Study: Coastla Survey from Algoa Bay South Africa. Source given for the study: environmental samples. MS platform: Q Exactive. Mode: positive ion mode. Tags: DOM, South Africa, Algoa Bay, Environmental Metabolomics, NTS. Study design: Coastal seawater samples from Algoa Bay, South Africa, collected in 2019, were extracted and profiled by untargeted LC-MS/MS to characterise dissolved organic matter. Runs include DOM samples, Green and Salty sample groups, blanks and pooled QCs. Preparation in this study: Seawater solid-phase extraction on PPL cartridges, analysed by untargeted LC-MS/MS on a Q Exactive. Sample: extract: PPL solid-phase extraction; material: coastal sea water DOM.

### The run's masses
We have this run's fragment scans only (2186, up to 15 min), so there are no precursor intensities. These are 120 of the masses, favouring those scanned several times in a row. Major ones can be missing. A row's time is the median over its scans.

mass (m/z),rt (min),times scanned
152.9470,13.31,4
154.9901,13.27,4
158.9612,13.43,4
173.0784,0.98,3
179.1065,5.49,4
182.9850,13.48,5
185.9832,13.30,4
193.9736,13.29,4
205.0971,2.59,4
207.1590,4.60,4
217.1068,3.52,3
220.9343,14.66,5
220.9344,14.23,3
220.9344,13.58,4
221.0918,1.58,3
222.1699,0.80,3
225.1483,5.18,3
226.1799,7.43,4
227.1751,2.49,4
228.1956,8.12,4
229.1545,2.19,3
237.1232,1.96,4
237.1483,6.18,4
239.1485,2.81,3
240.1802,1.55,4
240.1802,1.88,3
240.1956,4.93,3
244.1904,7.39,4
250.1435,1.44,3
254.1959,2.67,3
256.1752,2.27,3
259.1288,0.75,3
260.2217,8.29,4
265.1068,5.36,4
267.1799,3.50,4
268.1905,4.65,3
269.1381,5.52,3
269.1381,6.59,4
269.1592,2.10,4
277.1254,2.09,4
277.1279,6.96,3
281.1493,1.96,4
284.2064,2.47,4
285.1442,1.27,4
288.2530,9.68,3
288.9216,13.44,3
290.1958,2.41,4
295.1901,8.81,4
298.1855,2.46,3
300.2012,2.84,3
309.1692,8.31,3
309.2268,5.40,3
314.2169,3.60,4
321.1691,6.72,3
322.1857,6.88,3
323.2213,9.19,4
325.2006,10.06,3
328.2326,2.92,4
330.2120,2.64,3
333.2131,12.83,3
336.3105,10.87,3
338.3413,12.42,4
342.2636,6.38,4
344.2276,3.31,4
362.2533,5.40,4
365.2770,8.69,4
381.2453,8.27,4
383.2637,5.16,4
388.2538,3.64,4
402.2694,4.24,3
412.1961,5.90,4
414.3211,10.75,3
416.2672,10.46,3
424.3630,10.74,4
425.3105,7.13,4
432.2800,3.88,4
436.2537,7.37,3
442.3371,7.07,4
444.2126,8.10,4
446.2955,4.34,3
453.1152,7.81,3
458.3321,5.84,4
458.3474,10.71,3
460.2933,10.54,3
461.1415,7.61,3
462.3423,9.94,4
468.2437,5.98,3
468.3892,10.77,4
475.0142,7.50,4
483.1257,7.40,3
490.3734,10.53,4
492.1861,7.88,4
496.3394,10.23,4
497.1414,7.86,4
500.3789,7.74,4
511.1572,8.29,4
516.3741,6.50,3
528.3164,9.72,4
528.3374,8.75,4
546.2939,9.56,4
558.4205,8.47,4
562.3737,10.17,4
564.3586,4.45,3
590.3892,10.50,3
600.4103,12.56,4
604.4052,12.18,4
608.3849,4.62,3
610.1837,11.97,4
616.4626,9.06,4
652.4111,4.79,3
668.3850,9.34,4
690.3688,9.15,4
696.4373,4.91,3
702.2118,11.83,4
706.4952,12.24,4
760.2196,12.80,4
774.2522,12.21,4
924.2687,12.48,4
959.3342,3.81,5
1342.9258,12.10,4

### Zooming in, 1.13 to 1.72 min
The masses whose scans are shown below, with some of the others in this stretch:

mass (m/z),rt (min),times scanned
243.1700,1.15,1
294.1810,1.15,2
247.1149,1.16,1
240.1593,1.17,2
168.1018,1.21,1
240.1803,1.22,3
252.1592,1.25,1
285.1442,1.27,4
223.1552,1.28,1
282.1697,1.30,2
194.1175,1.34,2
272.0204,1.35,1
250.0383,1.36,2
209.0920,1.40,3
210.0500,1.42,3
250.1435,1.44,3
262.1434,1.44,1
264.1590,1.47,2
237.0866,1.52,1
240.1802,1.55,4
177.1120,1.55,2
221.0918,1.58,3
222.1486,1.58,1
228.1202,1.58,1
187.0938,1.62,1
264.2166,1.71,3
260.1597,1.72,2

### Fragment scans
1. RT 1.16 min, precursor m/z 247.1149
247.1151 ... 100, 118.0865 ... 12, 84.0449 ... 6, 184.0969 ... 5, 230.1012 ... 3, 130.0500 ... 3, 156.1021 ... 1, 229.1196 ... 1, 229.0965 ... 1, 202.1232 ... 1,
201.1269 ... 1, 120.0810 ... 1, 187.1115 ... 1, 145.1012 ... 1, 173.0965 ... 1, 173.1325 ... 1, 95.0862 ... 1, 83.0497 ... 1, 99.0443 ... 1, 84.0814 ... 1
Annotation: Fragments with one fitting formula: 156.1021 C8H14NO2+, 145.1012 C11H13+, 120.0810 C8H10N+, 118.0865 C5H12NO2+.

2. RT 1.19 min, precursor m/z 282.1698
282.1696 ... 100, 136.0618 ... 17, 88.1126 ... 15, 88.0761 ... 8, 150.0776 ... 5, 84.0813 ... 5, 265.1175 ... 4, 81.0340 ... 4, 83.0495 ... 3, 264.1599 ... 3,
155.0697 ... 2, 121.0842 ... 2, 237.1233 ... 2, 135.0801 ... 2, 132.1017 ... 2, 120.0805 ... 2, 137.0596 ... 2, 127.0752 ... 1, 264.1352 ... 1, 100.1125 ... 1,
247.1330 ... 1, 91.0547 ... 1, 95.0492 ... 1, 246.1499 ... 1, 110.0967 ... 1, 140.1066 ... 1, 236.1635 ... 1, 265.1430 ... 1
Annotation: Ion formula C15H24NO4+; adduct and structure open. This scan alone may not settle the call.
Peak formulas, by exact mass:
81.0340 C5H5O+
83.0495 C5H7O+
84.0813 C5H10N+
88.0761 C4H10NO+
88.1126 C5H14N+
91.0547 C7H7+
95.0492 C6H7O+
100.1125 C6H14N+
110.0967 C7H12N+
120.0805 C8H10N+
127.0752 C7H11O2+
132.1017 C6H14NO2+
135.0801 C9H11O+
137.0596 C8H9O2+
140.1066 C8H14NO+
155.0697 C8H11O3+
246.1499 C15H20NO2+ (2 H2O lost)
247.1330 C15H19O3+ (H2O + NH3 lost)
264.1599 C15H22NO3+ (H2O lost)
282.1696 C15H24NO4+ (precursor)

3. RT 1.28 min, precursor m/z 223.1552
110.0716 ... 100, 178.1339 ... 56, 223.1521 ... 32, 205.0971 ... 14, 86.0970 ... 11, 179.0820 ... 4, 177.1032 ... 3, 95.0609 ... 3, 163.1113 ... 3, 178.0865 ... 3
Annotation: Tentatively 2-amino-N-cyclopentyl-3-(1H-imidazol-5-yl)propanamide, NC(Cc1cnc[nH]1)C(=O)NC1CCCC1 or a related isomer (C11H18N4O, [M+H]+). Likely class: Carboxylic acids and derivatives.
Peak formulas, by exact mass:
86.0970 C5H12N+
110.0716 C5H8N3+
178.1339 C10H16N3+ (CH3NO lost)
Ranked candidates for C11H18N4O [M+H]+:
2-amino-N-cyclopentyl-3-(1H-imidazol-5-yl)propanamide, NC(Cc1cnc[nH]1)C(=O)NC1CCCC1 (0.22)
2-(cyclopentylamino)-3-(1H-imidazol-5-yl)propanamide, NC(=O)C(Cc1cnc[nH]1)NC1CCCC1 (0.11)
2-amino-3-(1H-imidazol-5-yl)-1-piperidin-1-ylpropan-1-one, NC(Cc1cnc[nH]1)C(=O)N1CCCCC1 (0.05)
none of these (0.62)

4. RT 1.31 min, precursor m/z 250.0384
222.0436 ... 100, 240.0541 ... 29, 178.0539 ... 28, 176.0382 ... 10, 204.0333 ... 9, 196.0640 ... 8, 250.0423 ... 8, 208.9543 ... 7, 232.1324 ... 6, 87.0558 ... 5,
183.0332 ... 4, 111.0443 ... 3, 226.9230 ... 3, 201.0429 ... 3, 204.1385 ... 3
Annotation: Likely calcium adduct ion: CaC10H12NO4+.

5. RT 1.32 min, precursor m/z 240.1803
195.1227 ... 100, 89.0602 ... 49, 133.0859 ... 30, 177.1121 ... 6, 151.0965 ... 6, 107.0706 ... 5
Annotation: [M+NH4]+ of C10H22O5, probably 3,6,9,12-Tetraoxatetradecan-1-ol, CCOCCOCCOCCOCCO. Likely class: Organooxygen compounds.
Peak formulas, by exact mass:
89.0602 C4H9O2+
107.0706 C4H11O3+ (piece *OCCOCCO)
151.0965 C6H15O4+ (piece *OCCOCCOCCO)
177.1121 C8H17O4+
195.1227 C8H19O5+ (C2H7N lost)
Ranked candidates for C10H22O5 [M+NH4]+:
3,6,9,12-Tetraoxatetradecan-1-ol, CCOCCOCCOCCOCCO (0.73)
none of these (0.27)

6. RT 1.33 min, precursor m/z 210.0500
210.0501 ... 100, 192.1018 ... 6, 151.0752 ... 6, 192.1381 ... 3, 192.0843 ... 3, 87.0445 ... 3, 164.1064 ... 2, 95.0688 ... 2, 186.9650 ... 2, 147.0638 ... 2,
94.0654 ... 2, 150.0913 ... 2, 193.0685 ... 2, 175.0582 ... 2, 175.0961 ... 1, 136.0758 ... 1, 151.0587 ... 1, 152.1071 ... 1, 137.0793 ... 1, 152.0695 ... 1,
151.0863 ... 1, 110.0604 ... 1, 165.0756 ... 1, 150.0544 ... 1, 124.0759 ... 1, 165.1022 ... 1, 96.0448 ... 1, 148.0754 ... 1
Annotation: Fragments with one fitting formula: 110.0604 C6H8NO+, 96.0448 C5H6NO+, 87.0445 C4H7O2+.

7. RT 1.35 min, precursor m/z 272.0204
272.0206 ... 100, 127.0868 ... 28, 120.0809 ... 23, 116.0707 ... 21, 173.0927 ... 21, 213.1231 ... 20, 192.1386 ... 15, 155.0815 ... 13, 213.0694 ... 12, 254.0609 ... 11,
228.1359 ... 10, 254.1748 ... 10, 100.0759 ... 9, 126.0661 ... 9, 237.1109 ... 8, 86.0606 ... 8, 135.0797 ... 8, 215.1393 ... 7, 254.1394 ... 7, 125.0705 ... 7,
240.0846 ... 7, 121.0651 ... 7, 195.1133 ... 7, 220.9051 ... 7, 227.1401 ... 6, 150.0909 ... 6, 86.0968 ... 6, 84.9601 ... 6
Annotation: No confident match or formula.

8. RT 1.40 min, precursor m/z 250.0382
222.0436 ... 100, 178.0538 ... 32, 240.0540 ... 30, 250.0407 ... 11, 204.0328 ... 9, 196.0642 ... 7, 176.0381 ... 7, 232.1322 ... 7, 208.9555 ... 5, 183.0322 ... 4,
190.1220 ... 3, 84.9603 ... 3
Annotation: Likely calcium adduct ion: CaC10H12NO4+.

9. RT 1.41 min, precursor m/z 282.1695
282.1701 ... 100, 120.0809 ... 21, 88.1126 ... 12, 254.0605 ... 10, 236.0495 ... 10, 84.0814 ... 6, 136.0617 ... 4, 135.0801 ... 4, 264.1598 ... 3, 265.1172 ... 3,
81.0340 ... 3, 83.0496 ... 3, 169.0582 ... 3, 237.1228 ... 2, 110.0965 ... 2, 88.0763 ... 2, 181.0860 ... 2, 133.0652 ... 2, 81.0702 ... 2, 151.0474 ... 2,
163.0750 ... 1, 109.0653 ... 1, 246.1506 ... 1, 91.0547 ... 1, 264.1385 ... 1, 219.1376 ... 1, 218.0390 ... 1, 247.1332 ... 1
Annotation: C15H24NO4+; most likely C15H23NO4 as [M+H]+. No structure assigned.
Peak formulas, by exact mass:
81.0340 C5H5O+
81.0702 C6H9+
83.0496 C5H7O+
84.0814 C5H10N+
88.0763 C4H10NO+
88.1126 C5H14N+
91.0547 C7H7+
109.0653 C7H9O+
110.0965 C7H12N+
120.0809 C8H10N+
133.0652 C9H9O+
135.0801 C9H11O+
163.0750 C10H11O2+
181.0860 C10H13O3+
219.1376 C14H19O2+ (CH5NO2 lost)
247.1332 C15H19O3+ (H2O + NH3 lost)
264.1598 C15H22NO3+ (H2O lost)
282.1701 C15H24NO4+ (precursor)

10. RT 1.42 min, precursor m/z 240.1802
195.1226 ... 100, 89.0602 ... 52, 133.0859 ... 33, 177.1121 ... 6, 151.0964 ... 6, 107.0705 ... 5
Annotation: [M+NH4]+ of C10H22O5, probably 3,6,9,12-Tetraoxatetradecan-1-ol, CCOCCOCCOCCOCCO. Likely class: Organooxygen compounds.
Peak formulas, by exact mass:
89.0602 C4H9O2+
107.0705 C4H11O3+ (piece *OCCOCCO)
151.0964 C6H15O4+ (piece *OCCOCCOCCO)
177.1121 C8H17O4+
195.1226 C8H19O5+ (C2H7N lost)
Ranked candidates for C10H22O5 [M+NH4]+:
3,6,9,12-Tetraoxatetradecan-1-ol, CCOCCOCCOCCOCCO (0.73)
none of these (0.27)

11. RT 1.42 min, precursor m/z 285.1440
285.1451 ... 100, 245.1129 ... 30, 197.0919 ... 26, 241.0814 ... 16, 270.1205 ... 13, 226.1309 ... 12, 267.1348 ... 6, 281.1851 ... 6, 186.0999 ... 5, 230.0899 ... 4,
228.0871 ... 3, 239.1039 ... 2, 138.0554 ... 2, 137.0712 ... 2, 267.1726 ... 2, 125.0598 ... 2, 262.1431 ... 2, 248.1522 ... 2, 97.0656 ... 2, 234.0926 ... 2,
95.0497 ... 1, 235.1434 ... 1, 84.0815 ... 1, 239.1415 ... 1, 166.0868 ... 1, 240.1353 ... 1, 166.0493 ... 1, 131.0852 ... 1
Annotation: C13H21N2O5+; most likely C13H20N2O5 as [M+H]+. No structure assigned. Likely class: Carboxylic acids and derivatives.
Peak formulas, by exact mass:
84.0815 C5H10N+
95.0497 C6H7O+
97.0656 C6H9O+
125.0598 C7H9O2+
131.0852 C10H11+
137.0712 C7H9N2O+
138.0554 C7H8NO2+
166.0493 C8H8NO3+
166.0868 C9H12NO2+
197.0919 C9H13N2O3+ (C4H8O2 lost)
226.1309 C11H18N2O3+•
228.0871 C10H14NO5+ (C3H7N lost)
230.0899 C9H14N2O5+•
239.1039 C11H15N2O4+ (C2H6O lost)
245.1129 C10H17N2O5+ (C3H4 lost)
267.1348 C13H19N2O4+ (H2O lost)
285.1451 C13H21N2O5+ (precursor)
Ranked candidates for C13H20N2O5 [M+H]+:
Palythene, CC=CNC1=C(OC)C(=NCC(=O)O)CC(O)(CO)C1 (0.48)
none of these (0.52)

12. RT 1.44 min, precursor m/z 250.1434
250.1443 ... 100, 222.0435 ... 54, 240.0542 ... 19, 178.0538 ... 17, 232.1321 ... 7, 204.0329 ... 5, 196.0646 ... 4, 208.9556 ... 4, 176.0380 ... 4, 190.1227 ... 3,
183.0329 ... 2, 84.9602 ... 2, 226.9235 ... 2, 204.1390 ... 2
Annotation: Ion formula C14H20NO3+; adduct and structure open. This scan alone may not settle the call.

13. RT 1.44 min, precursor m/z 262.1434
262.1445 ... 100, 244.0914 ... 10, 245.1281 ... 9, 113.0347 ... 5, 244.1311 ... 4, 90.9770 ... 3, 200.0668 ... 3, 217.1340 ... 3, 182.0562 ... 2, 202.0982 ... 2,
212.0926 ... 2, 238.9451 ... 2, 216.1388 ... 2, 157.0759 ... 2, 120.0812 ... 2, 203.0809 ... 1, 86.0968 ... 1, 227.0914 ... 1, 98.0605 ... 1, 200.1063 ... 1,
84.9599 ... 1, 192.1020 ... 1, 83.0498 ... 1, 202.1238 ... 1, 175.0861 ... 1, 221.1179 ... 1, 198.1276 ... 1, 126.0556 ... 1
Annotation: Ion formula C15H20NO3+; adduct and structure open. This scan alone may not settle the call.

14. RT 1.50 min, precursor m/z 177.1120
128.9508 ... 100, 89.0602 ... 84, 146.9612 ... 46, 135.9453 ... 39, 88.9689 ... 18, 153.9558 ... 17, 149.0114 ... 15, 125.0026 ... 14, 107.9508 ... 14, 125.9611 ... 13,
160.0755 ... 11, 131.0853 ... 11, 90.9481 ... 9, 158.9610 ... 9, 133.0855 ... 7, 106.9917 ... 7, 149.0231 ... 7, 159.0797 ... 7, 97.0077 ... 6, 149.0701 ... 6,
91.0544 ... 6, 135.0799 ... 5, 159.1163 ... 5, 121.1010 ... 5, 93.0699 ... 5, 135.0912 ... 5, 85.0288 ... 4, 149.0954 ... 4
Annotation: Ion formula C8H17O4+; adduct and structure open. Some main peaks are unassigned, so the spectrum may be mixed.

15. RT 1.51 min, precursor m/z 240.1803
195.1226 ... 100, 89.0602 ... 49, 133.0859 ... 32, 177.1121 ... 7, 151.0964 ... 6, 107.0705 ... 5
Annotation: [M+NH4]+ of C10H22O5, probably 3,6,9,12-Tetraoxatetradecan-1-ol, CCOCCOCCOCCOCCO. Likely class: Organooxygen compounds.
Peak formulas, by exact mass:
89.0602 C4H9O2+
107.0705 C4H11O3+ (piece *OCCOCCO)
151.0964 C6H15O4+ (piece *OCCOCCOCCO)
177.1121 C8H17O4+
195.1226 C8H19O5+ (C2H7N lost)
Ranked candidates for C10H22O5 [M+NH4]+:
3,6,9,12-Tetraoxatetradecan-1-ol, CCOCCOCCOCCOCCO (0.73)
none of these (0.27)

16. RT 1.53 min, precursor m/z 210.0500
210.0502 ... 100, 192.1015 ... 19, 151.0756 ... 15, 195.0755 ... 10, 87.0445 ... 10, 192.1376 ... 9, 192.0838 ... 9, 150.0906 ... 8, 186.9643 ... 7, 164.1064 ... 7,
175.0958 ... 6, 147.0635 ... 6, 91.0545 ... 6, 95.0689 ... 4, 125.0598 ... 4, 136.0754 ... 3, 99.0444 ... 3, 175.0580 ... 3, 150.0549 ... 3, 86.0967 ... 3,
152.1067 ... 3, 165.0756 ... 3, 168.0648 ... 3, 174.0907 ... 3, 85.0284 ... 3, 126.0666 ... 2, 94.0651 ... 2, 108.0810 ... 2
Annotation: Fragments with one fitting formula: 126.0666 C5H8N3O+, 99.0444 C5H7O2+, 87.0445 C4H7O2+, 85.0284 C4H5O2+.

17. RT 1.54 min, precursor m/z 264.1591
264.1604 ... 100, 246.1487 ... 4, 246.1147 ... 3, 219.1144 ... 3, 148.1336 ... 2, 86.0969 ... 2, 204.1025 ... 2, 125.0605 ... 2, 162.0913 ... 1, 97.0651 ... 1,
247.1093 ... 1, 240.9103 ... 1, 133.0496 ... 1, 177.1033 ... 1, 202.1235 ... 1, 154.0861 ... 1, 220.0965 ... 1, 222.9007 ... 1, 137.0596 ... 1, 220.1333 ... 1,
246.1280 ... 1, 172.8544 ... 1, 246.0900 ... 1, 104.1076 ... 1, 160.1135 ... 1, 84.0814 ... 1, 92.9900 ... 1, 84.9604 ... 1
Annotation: C15H22NO3+; most likely C15H21NO3 as [M+H]+. No structure assigned.
Peak formulas, by exact mass:
84.0814 C5H10N+
86.0969 C5H12N+
97.0651 C6H9O+
104.1076 C5H14NO+
125.0605 C7H9O2+
137.0596 C8H9O2+
148.1336 C7H18NO2+
154.0861 C8H12NO2+
162.0913 C10H12NO+
202.1235 C13H16NO+ (C2H6O2 lost)
204.1025 C12H14NO2+ (C3H8O lost)
220.0965 C12H14NO3+ (C3H8 lost)
220.1333 C13H18NO2+ (C2H4O lost)
246.1487 C15H20NO2+ (H2O lost)
264.1604 C15H22NO3+ (precursor)

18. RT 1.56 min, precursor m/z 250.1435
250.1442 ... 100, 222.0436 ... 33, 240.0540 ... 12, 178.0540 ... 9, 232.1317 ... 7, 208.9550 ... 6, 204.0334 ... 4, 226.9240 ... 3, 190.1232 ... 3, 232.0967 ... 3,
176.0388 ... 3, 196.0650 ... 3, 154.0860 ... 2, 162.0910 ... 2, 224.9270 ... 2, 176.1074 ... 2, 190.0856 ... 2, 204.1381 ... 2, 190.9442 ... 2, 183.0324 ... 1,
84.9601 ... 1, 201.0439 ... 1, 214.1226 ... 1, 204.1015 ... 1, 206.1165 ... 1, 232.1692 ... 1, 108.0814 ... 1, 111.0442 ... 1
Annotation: Ion formula probably C14H20NO3+.

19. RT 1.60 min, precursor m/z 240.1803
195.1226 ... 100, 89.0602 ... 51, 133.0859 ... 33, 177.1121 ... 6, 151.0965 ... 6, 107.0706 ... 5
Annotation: [M+NH4]+ of C10H22O5, probably 3,6,9,12-Tetraoxatetradecan-1-ol, CCOCCOCCOCCOCCO. Likely class: Organooxygen compounds.
Peak formulas, by exact mass:
89.0602 C4H9O2+
107.0706 C4H11O3+ (piece *OCCOCCO)
151.0965 C6H15O4+ (piece *OCCOCCOCCO)
177.1121 C8H17O4+
195.1226 C8H19O5+ (C2H7N lost)
Ranked candidates for C10H22O5 [M+NH4]+:
3,6,9,12-Tetraoxatetradecan-1-ol, CCOCCOCCOCCOCCO (0.73)
none of these (0.27)

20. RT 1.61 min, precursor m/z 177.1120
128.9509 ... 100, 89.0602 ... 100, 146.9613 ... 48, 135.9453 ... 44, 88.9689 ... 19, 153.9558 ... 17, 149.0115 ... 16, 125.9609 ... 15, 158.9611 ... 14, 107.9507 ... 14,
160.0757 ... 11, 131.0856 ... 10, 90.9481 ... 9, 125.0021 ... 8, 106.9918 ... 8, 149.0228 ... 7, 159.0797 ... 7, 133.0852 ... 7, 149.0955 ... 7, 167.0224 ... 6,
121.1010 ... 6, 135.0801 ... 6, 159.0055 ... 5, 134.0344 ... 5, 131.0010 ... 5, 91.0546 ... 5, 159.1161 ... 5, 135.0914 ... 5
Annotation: Ion formula C8H17O4+; adduct and structure open. Some main peaks are unassigned, so the spectrum may be mixed.

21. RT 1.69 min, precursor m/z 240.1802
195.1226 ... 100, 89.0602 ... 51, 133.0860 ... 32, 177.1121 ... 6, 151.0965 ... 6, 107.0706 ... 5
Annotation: [M+NH4]+ of C10H22O5, probably 3,6,9,12-Tetraoxatetradecan-1-ol, CCOCCOCCOCCOCCO.
Peak formulas, by exact mass:
89.0602 C4H9O2+
107.0706 C4H11O3+ (piece *OCCOCCO)
151.0965 C6H15O4+ (piece *OCCOCCOCCO)
177.1121 C8H17O4+
195.1226 C8H19O5+ (C2H7N lost)
Ranked candidates for C10H22O5 [M+NH4]+:
3,6,9,12-Tetraoxatetradecan-1-ol, CCOCCOCCOCCOCCO (0.73)
none of these (0.27)

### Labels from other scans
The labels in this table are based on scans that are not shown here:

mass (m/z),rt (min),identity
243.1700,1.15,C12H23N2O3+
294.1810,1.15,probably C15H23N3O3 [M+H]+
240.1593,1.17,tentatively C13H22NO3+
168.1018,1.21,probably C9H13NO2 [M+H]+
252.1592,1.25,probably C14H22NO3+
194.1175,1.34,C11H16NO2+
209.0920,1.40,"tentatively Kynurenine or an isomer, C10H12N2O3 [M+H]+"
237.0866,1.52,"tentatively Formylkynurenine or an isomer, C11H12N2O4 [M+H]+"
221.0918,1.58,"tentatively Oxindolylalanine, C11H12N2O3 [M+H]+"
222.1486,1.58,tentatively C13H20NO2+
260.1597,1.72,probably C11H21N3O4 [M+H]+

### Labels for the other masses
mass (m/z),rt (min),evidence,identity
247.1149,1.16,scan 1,unknown
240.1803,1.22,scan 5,"likely 3,6,9,12-Tetraoxatetradecan-1-ol, C10H22O5 [M+NH4]+, usually a lab contaminant"
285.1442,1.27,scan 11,probably C13H20N2O5 [M+H]+
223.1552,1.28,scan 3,"tentatively 2-amino-N-cyclopentyl-3-(1H-imidazol-5-yl)propanamide or an isomer, C11H18N4O [M+H]+"
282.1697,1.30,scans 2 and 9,probably C15H23NO4 [M+H]+
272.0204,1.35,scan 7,unknown
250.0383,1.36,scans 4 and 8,probably a calcium adduct ion
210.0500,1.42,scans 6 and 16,unknown
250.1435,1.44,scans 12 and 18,probably C14H20NO3+
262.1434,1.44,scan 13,probably C15H20NO3+
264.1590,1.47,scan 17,probably C15H21NO3 [M+H]+
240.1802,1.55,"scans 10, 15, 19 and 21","likely 3,6,9,12-Tetraoxatetradecan-1-ol, C10H22O5 [M+NH4]+, usually a lab contaminant"
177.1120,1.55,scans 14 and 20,probably C8H17O4+ (the spectrum may be mixed)
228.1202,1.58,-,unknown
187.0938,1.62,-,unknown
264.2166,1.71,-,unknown